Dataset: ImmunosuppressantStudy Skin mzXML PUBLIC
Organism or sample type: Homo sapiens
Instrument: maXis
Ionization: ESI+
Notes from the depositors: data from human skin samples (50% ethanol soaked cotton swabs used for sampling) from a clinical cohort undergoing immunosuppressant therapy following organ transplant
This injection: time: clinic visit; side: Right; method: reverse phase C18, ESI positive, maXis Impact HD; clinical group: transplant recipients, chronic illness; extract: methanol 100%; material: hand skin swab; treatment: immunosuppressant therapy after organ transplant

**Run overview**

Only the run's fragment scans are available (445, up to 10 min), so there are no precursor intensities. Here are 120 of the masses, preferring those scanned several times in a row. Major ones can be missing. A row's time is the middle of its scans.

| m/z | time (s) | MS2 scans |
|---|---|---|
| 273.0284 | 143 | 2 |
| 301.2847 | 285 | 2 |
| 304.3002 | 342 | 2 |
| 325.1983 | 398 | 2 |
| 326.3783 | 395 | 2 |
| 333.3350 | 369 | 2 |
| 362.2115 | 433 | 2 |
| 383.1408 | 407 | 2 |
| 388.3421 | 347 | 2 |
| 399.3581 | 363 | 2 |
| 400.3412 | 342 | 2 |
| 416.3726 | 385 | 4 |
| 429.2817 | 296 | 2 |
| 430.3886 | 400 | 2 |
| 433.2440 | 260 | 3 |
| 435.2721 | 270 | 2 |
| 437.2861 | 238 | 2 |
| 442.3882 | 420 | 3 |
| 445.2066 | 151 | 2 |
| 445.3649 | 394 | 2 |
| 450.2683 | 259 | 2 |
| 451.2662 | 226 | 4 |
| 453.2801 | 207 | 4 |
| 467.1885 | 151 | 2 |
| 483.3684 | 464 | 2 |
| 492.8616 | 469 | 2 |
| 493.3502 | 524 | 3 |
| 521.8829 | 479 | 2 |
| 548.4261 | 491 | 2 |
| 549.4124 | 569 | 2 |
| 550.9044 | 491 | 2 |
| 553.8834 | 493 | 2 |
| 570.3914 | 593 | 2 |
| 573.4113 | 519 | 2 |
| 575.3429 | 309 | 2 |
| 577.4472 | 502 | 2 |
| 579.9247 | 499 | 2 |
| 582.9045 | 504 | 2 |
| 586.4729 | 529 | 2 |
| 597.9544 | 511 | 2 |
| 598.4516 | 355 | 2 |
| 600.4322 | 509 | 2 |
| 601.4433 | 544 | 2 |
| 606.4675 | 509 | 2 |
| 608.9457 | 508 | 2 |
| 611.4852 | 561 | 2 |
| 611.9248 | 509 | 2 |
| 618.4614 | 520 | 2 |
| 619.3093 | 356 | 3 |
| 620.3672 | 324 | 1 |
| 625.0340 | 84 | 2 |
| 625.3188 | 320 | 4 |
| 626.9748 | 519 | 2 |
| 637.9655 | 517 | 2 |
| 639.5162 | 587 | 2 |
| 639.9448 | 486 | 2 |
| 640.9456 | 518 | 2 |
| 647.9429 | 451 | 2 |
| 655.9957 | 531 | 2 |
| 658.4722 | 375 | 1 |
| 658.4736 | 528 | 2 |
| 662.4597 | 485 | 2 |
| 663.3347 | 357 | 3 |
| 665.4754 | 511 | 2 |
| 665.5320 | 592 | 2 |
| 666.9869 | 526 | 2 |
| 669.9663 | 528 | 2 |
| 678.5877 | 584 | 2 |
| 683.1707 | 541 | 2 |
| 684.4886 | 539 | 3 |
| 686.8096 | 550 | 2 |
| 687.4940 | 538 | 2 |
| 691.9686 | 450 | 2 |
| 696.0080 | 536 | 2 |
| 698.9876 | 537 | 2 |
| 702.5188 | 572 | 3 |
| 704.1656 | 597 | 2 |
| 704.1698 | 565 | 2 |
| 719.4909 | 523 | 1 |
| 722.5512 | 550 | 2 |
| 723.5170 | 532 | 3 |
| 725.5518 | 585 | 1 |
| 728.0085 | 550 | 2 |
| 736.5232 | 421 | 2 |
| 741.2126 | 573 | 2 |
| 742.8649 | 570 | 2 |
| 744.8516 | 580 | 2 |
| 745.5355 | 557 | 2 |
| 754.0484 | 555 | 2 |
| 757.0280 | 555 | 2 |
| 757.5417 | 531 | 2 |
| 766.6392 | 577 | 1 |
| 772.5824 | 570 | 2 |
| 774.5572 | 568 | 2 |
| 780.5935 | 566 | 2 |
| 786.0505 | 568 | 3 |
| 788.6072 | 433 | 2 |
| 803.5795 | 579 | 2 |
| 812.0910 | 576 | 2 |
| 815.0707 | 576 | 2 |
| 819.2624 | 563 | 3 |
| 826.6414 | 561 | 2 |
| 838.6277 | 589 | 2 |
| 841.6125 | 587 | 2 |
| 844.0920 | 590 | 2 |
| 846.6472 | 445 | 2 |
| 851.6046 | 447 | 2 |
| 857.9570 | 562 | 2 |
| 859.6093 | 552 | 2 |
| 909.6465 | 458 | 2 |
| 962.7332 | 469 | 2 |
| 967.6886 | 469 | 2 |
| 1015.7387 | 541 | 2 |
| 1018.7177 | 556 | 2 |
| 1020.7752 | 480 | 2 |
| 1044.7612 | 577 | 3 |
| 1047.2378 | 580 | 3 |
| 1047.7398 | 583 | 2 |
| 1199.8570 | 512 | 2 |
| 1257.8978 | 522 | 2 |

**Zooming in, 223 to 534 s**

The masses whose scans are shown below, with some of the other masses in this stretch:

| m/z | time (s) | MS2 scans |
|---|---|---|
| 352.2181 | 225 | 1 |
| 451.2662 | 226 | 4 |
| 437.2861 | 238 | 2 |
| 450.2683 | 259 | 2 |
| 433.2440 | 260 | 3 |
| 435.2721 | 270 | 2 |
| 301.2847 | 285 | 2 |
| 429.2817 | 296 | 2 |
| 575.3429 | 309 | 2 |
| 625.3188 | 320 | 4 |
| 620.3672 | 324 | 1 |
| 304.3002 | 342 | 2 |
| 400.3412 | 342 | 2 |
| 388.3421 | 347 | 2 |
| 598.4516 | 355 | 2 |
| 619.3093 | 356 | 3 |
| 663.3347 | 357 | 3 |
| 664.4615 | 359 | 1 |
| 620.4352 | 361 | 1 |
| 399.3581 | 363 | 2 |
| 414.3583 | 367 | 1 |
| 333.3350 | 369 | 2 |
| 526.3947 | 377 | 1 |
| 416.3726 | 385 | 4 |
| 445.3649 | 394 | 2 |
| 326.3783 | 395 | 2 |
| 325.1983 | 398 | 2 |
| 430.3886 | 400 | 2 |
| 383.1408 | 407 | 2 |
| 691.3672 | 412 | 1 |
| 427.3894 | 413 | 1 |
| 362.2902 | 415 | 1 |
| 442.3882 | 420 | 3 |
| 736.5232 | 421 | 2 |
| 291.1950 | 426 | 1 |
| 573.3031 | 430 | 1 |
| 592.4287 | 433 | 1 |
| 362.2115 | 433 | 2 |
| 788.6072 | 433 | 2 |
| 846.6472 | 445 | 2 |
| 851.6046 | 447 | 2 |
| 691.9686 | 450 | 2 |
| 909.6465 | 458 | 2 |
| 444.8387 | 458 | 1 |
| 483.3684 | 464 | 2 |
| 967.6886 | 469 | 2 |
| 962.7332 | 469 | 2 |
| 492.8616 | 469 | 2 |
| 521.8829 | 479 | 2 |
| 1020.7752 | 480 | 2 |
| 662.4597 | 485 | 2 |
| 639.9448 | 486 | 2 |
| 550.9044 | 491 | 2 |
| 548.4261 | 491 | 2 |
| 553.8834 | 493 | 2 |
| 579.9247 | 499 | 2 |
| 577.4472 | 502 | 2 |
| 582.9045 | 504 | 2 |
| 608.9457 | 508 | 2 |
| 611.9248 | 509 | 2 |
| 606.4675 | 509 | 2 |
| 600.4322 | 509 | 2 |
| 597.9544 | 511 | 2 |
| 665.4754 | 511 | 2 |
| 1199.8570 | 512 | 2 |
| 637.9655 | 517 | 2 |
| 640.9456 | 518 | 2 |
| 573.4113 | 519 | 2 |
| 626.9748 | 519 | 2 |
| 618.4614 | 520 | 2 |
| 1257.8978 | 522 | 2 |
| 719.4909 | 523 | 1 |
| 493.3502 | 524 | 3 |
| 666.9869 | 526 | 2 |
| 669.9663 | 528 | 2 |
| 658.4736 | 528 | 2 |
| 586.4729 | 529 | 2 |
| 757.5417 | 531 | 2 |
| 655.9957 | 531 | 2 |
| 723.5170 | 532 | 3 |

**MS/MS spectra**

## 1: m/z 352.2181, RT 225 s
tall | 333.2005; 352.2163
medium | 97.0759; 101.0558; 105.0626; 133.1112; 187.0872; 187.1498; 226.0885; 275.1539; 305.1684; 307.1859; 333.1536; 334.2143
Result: Low-mass fragments fit 97.0759 C5H9N2+.

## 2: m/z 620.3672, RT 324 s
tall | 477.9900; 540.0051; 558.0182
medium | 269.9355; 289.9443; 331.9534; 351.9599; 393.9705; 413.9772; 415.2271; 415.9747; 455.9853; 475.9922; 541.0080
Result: Composition C30H54NO12+; not identified further. This scan alone may not settle the call. Much of the strong signal is not assigned to this ion.

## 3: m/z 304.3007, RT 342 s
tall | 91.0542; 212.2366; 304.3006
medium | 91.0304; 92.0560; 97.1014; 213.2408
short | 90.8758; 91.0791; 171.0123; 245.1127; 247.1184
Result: Benzododecinium, CCCCCCCCCCCC[N+](C)(C)Cc1ccccc1 or a close isomer (C21H38N, [M]+). Class: Benzene and substituted derivatives.
Peaks:
m/z 91.0542 C7H7+
m/z 97.1014 C7H13+
m/z 212.2366 C14H30N+
m/z 304.3006 precursor

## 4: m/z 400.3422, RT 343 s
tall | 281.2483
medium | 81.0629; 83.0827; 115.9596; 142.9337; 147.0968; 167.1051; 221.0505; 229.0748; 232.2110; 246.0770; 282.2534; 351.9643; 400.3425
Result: Composition C23H46NO4+; not identified further.
Peaks:
m/z 281.2483 C18H33O2+
m/z 400.3425 precursor
Candidates, with the chance of each:
2-[(3S)-3-acetyloxyhexadecanoyl]oxyethyl-trimethylazanium, CCCCCCCCCCCCCC(CC(=O)OCC[N+](C)(C)C)OC(C)=O as [M]+: 0.22
5-[(Z)-octadec-9-enoyl]oxypentanoic acid, CCCCCCCCC=CCCCCCCCC(=O)OCCCCC(=O)O as [M+NH4]+: 0.04
something else: 0.74

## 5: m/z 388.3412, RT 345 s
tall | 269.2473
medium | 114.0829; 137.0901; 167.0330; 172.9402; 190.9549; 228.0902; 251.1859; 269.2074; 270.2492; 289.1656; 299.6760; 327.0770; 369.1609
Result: Best ion formula, uncertain: C22H46NO4+.
Peaks:
m/z 269.2473 C17H33O2+

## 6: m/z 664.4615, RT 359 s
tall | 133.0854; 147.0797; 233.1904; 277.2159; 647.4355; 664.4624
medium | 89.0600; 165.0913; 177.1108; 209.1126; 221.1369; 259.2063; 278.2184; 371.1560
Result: [M+NH4]+ of C34H62O11; best candidate, uncertain: Oxtoxynol-10, CC(C)(C)CC(C)(C)c1ccc(OCCOCCOCCOCCOCCOCCOCCOCCOCCOCCO)cc1. Class: Benzene and substituted derivatives.
Peaks:
m/z 89.0600 C4H9O2+
m/z 133.0854 C6H13O3+
m/z 147.0797 C10H11O+
m/z 165.0913 C10H13O2+
m/z 233.1904 C16H25O+
m/z 259.2063 C18H27O+
m/z 277.2159 C18H29O2+
m/z 371.1560 C14H27O11+
m/z 647.4355 C34H63O11+
m/z 664.4624 precursor
Candidates for C34H62O11 [M+NH4]+, with the chance of each:
Oxtoxynol-10, CC(C)(C)CC(C)(C)c1ccc(OCCOCCOCCOCCOCCOCCOCCOCCOCCOCCO)cc1: 0.54
CCCCCCCCc1ccc(OCCOCCOCCOCCOCCOCCOCCOCCOCCOCCO)cc1: 0.10
CCCCCC(C)(C)c1ccc(OCCOCCOCCOCCOCCOCCOCCOCCOCCOCCO)cc1: 0.04
something else: 0.32

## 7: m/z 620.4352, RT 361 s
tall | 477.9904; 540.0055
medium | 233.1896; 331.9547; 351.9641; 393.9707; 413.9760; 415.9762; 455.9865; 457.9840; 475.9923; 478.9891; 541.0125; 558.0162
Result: Composition C32H62NO10+; not identified further. This scan alone may not settle the call. Much of the strong signal is not assigned to this ion.

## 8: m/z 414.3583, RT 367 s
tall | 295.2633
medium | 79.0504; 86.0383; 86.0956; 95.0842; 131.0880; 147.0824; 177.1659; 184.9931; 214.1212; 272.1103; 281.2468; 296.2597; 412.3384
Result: Composition C24H48NO4+; not identified further.
Peaks:
m/z 86.0956 C5H12N+
m/z 281.2468 C18H33O2+
m/z 295.2633 C19H35O2+
m/z 296.2597 C18H34NO2+

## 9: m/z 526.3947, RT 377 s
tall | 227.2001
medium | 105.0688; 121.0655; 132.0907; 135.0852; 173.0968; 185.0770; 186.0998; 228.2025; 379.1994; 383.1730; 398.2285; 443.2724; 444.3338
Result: Low-mass fragments fit 121.0655 C8H9O+.

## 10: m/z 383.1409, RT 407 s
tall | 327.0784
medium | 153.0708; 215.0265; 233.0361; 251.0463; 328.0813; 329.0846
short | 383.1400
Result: Ion C22H24O4P+, likely [M+H]+ of C22H23O4P; structure open. Class: Organic phosphoric acids and derivatives.
Peaks:
m/z 153.0708 C12H9+
m/z 233.0361 C12H10O3P+
m/z 251.0463 C12H12O4P+
m/z 327.0784 C18H16O4P+
m/z 383.1400 precursor
Candidates for C22H23O4P [M+H]+, with the chance of each:
(2-tert-butylphenyl) diphenyl phosphate, CC(C)(C)c1ccccc1OP(=O)(Oc1ccccc1)Oc1ccccc1: 0.33
(4-tert-butylphenyl) diphenyl phosphate, CC(C)(C)c1ccc(OP(=O)(Oc2ccccc2)Oc2ccccc2)cc1: 0.14
(4-butan-2-ylphenyl) diphenyl phosphate, CCC(C)c1ccc(OP(=O)(Oc2ccccc2)Oc2ccccc2)cc1: 0.06
bis(2-ethylphenyl) phenyl phosphate, CCc1ccccc1OP(=O)(Oc1ccccc1)Oc1ccccc1CC: 0.03
something else: 0.44

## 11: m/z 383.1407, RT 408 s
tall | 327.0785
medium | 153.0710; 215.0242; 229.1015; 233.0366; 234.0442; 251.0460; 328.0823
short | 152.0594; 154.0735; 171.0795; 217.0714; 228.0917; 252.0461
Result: Ion C22H24O4P+, likely [M+H]+ of C22H23O4P; structure open. Class: Organic phosphoric acids and derivatives.
Peaks:
m/z 153.0710 C12H9+
m/z 229.1015 C18H13+
m/z 233.0366 C12H10O3P+
m/z 251.0460 C12H12O4P+
m/z 327.0785 C18H16O4P+
Candidates for C22H23O4P [M+H]+, with the chance of each:
(2-tert-butylphenyl) diphenyl phosphate, CC(C)(C)c1ccccc1OP(=O)(Oc1ccccc1)Oc1ccccc1: 0.33
(4-tert-butylphenyl) diphenyl phosphate, CC(C)(C)c1ccc(OP(=O)(Oc2ccccc2)Oc2ccccc2)cc1: 0.14
(4-butan-2-ylphenyl) diphenyl phosphate, CCC(C)c1ccc(OP(=O)(Oc2ccccc2)Oc2ccccc2)cc1: 0.06
bis(2-ethylphenyl) phenyl phosphate, CCc1ccccc1OP(=O)(Oc1ccccc1)Oc1ccccc1CC: 0.03
something else: 0.44

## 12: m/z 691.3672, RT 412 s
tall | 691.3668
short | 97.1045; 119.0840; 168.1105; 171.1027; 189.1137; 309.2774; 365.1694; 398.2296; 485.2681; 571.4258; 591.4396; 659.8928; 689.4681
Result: Best ion formula, uncertain: C35H56NaO12+. This scan alone may not settle the call.

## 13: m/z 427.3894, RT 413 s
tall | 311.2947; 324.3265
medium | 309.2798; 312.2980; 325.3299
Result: [M+H]+ of C25H50N2O3; a weak lead is carboxymethyl-dimethyl-[3-(octadecanoylamino)propyl]azanium, CCCCCCCCCCCCCCCCCC(=O)NCCC[N+](C)(C)CC(=O)[O-] or something close to it.
Peaks:
m/z 309.2798 C20H37O2+
m/z 311.2947 C20H39O2+
m/z 324.3265 C21H42NO+

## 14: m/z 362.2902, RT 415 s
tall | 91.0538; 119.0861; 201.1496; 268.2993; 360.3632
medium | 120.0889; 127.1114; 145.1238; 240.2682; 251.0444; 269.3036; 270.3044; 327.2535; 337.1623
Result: Best ion formula, uncertain: C19H40NO5+.
Peaks:
m/z 91.0538 C7H7+
m/z 119.0861 C9H11+
m/z 127.1114 C8H15O+
m/z 201.1496 C11H21O3+
m/z 240.2682 C16H34N+
m/z 327.2535 C19H35O4+

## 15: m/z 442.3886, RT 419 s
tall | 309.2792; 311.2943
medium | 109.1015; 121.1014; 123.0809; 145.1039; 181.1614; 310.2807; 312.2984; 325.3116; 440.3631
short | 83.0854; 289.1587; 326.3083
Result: Composition C26H52NO4+; not identified further.
Peaks:
m/z 83.0854 C6H11+
m/z 109.1015 C8H13+
m/z 121.1014 C9H13+
m/z 123.0809 C8H11O+
m/z 309.2792 C20H37O2+
m/z 311.2943 C20H39O2+
m/z 325.3116 C21H41O2+
Candidates for C26H48O4 [M+NH4]+, with the chance of each:
2-[(2S,6S)-2,6-dihydroxyhenicosyl]-2,3-dihydropyran-6-one, CCCCCCCCCCCCCCCC(O)CCCC(O)CC1CC=CC(=O)O1: 0.14
2-[(4R,6S)-4,6-dihydroxyhenicosyl]-2,3-dihydropyran-6-one, CCCCCCCCCCCCCCCC(O)CC(O)CCCC1CC=CC(=O)O1: 0.08
9-acetyloxytetracos-13-enoic acid, CCCCCCCCCCC=CCCCC(CCCCCCCC(=O)O)OC(C)=O: 0.06
3-[(Z)-tetradec-7-enoyl]oxydodecanoic acid, CCCCCCC=CCCCCCC(=O)OC(CCCCCCCCC)CC(=O)O: 0.03
something else: 0.69

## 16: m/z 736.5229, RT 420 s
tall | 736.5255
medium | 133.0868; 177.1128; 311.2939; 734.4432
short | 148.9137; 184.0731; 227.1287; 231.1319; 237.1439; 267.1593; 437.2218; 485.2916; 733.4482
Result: Best ion formula, uncertain: C42H75NO7P+. This scan alone may not settle the call.

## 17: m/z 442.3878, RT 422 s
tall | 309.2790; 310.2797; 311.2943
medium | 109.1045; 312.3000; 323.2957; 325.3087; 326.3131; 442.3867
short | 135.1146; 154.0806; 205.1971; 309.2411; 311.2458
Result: Composition C26H52NO4+; not identified further. This scan alone may not settle the call.
Peaks:
m/z 309.2790 C20H37O2+
m/z 311.2943 C20H39O2+
m/z 323.2957 C21H39O2+
m/z 325.3087 C21H41O2+
m/z 442.3867 precursor
Candidates for C26H48O4 [M+NH4]+, with the chance of each:
2-[(2S,6S)-2,6-dihydroxyhenicosyl]-2,3-dihydropyran-6-one, CCCCCCCCCCCCCCCC(O)CCCC(O)CC1CC=CC(=O)O1: 0.12
2-[(4R,6S)-4,6-dihydroxyhenicosyl]-2,3-dihydropyran-6-one, CCCCCCCCCCCCCCCC(O)CC(O)CCCC1CC=CC(=O)O1: 0.06
9-acetyloxytetracos-13-enoic acid, CCCCCCCCCCC=CCCCC(CCCCCCCC(=O)O)OC(C)=O: 0.05
3-[(Z)-tetradec-7-enoyl]oxydodecanoic acid, CCCCCCC=CCCCCCC(=O)OC(CCCCCCCCC)CC(=O)O: 0.03
something else: 0.74

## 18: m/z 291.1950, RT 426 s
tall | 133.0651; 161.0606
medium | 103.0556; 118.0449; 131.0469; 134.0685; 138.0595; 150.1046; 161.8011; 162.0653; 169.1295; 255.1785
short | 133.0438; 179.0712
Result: Best ion formula, uncertain: C18H27O3+. Another ion of the same compound would help confirm this.
Peaks:
m/z 133.0651 C9H9O+
m/z 161.0606 C10H9O2+
m/z 179.0712 C10H11O3+

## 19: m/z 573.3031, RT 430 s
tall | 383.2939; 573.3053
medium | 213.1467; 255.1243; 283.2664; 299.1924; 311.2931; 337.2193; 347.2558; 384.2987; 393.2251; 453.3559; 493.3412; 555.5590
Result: No annotation.

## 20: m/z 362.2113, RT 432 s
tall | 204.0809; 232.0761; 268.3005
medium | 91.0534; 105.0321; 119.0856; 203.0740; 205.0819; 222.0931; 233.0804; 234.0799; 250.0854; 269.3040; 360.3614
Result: Composition C24H28NO2+; not identified further. Another ion of the same compound would help confirm this.
Peaks:
m/z 91.0534 C7H7+
m/z 119.0856 C9H11+
m/z 204.0809 C15H10N+
m/z 232.0761 C16H10NO+
m/z 250.0854 C16H12NO2+

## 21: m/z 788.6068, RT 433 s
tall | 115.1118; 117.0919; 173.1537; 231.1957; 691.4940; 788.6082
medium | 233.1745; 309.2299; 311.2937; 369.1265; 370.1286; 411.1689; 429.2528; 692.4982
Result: Best ion formula, uncertain: C40H86NO13+. This scan alone may not settle the call.
Peaks:
m/z 115.1118 C7H15O+
m/z 117.0919 C6H13O2+
m/z 173.1537 C10H21O2+
m/z 231.1957 C13H27O3+
m/z 233.1745 C12H25O4+
m/z 309.2299 C18H31NO3+•
m/z 311.2937 C20H39O2+
m/z 788.6082 precursor
Candidates for C40H82O13 [M+NH4]+, with the chance of each:
CCCCOCC(C)OCC(C)OCC(C)OCC(C)OCC(C)OCC(C)OCC(C)OCC(C)OCC(C)OCC(C)OCC(C)OCC(C)O: 0.11
something else: 0.89

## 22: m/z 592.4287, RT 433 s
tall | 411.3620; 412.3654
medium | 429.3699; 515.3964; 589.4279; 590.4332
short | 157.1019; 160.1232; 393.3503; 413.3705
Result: Best ion formula, uncertain: C35H59O7+. The selected precursor is its M+1 isotope peak.

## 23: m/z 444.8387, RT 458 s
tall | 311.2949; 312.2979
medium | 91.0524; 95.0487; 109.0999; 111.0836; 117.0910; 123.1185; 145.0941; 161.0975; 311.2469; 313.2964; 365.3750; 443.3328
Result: Unassigned.

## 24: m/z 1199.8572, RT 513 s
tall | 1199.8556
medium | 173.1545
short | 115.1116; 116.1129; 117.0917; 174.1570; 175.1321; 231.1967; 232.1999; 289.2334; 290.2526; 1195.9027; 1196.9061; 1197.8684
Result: Low-mass fragments fit 173.1545 C10H21O2+, 117.0917 C6H13O2+.

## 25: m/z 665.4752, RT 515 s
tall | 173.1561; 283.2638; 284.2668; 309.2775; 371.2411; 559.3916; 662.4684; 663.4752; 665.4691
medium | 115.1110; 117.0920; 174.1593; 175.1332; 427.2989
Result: Low-mass fragments fit 117.0920 C6H13O2+.

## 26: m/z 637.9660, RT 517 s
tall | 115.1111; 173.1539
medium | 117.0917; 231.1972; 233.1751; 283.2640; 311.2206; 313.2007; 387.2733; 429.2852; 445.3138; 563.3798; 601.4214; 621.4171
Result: Low-mass fragments fit 117.0917 C6H13O2+.

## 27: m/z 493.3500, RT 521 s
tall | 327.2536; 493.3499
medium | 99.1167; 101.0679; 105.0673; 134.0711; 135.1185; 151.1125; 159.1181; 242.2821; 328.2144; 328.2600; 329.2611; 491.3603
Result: Best ion formula, uncertain: C27H50NaO6+.
Peaks:
m/z 99.1167 C7H15+
m/z 151.1125 C10H15O+
m/z 327.2536 C19H35O4+
m/z 493.3499 precursor

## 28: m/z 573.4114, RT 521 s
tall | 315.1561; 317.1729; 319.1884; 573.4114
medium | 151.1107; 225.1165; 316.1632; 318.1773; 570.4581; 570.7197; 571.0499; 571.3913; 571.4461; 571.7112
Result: Ion C33H58NaO6+, likely [M+Na]+ of C33H58O6; structure open. This scan alone may not settle the call.
Peaks:
m/z 315.1561 C17H24NaO4+
m/z 316.1632 C17H25NaO4+•
m/z 317.1729 C17H26NaO4+
m/z 573.4114 precursor

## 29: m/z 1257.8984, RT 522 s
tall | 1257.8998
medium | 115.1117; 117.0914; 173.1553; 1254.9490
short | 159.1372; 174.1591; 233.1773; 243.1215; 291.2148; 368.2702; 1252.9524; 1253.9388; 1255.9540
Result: Low-mass fragments fit 117.0914 C6H13O2+.

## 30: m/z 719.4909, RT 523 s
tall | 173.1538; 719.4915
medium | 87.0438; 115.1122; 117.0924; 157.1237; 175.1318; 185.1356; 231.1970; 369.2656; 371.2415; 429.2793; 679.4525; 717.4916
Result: Low-mass fragments fit 115.1122 C7H15O+, 87.0438 C4H7O2+.

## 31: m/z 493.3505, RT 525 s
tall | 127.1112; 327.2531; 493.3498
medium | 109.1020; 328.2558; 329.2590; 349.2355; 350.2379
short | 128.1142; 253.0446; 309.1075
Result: Best ion formula, uncertain: C27H50NaO6+.
Peaks:
m/z 109.1020 C8H13+
m/z 127.1112 C8H15O+
m/z 327.2531 C19H35O4+
m/z 349.2355 C19H34NaO4+
m/z 493.3498 precursor

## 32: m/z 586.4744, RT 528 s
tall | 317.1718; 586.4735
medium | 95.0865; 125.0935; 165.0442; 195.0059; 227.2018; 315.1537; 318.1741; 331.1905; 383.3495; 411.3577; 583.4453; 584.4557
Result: Low-mass fragments fit 95.0865 C7H11+.

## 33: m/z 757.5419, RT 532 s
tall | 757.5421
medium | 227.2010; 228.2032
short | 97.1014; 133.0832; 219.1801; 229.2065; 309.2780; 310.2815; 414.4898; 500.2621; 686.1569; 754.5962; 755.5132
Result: Ion C40H78NaO11+, likely [M+Na]+ of C40H78O11; structure open. Class: Glycerolipids. Another ion of the same compound would help confirm this.
Peaks:
m/z 97.1014 C7H13+
m/z 227.2010 C14H27O2+
m/z 757.5421 precursor

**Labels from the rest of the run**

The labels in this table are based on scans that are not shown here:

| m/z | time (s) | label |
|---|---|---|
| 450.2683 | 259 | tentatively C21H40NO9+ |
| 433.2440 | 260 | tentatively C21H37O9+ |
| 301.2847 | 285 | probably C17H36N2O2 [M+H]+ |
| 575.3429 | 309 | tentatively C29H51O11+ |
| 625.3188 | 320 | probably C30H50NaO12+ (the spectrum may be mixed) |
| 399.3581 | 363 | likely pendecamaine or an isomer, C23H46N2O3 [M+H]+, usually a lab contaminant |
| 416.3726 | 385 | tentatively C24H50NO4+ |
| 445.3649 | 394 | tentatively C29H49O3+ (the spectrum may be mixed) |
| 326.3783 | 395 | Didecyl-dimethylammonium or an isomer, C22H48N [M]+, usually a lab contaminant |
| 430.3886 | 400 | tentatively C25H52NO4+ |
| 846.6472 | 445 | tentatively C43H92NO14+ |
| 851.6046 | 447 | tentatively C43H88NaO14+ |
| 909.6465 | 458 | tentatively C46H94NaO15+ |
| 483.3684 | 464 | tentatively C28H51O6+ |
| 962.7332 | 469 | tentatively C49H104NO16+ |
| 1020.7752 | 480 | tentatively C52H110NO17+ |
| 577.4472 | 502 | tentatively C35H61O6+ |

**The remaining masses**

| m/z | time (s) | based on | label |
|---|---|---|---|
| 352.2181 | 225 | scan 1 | not assigned |
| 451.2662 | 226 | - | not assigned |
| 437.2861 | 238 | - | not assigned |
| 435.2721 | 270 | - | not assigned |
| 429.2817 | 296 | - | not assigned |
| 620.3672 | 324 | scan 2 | probably C30H54NO12+ (the spectrum may be mixed) |
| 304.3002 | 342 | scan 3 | Benzododecinium or an isomer, C21H38N [M]+, usually a lab contaminant |
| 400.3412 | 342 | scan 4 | C23H46NO4+ |
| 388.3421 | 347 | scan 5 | tentatively C22H46NO4+ |
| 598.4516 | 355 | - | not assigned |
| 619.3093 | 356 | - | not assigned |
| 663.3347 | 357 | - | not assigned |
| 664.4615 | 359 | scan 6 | tentatively Oxtoxynol-10, C34H62O11 [M+NH4]+, usually a lab contaminant |
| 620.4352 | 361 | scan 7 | probably C32H62NO10+ (the spectrum may be mixed) |
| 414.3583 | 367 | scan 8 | C24H48NO4+ |
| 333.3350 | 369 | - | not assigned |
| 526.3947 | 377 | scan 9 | not assigned |
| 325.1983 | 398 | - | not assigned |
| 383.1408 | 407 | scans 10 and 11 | probably C22H23O4P [M+H]+ |
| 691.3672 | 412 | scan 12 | tentatively C35H56NaO12+ |
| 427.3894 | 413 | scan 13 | tentatively carboxymethyl-dimethyl-[3-(octadecanoylamino)propyl]azanium or an isomer, C25H50N2O3 [M+H]+, usually a lab contaminant |
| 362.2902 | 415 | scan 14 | tentatively C19H40NO5+ |
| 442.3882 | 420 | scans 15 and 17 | C26H52NO4+ |
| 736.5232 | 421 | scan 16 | tentatively C42H75NO7P+ |
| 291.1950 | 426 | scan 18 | tentatively C18H27O3+ |
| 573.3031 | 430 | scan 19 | not assigned |
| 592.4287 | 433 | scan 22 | perhaps an isotope peak of C35H59O7+ |
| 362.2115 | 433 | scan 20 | probably C24H28NO2+ |
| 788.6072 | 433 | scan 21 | tentatively C40H86NO13+ |
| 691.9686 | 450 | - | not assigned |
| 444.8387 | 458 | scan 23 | not assigned |
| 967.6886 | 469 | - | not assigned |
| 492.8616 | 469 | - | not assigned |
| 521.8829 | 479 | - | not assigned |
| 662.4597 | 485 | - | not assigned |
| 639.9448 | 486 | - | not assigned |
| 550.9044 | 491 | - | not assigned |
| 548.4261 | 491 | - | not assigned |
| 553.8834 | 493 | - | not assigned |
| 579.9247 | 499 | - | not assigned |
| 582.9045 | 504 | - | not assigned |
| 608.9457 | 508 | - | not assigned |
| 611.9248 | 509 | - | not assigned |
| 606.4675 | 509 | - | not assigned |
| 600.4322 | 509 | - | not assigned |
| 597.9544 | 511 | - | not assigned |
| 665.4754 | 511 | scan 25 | not assigned |
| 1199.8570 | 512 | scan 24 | not assigned |
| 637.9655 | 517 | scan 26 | not assigned |
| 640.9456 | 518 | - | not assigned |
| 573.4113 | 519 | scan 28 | probably C33H58O6 [M+Na]+ |
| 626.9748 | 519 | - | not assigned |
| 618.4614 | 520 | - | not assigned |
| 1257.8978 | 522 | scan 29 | not assigned |
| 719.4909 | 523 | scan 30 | not assigned |
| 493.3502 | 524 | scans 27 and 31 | tentatively C27H50NaO6+ |
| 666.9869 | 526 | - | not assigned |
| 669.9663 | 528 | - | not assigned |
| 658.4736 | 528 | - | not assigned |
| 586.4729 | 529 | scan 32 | not assigned |
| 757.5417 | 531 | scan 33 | probably C40H78O11 [M+Na]+ |
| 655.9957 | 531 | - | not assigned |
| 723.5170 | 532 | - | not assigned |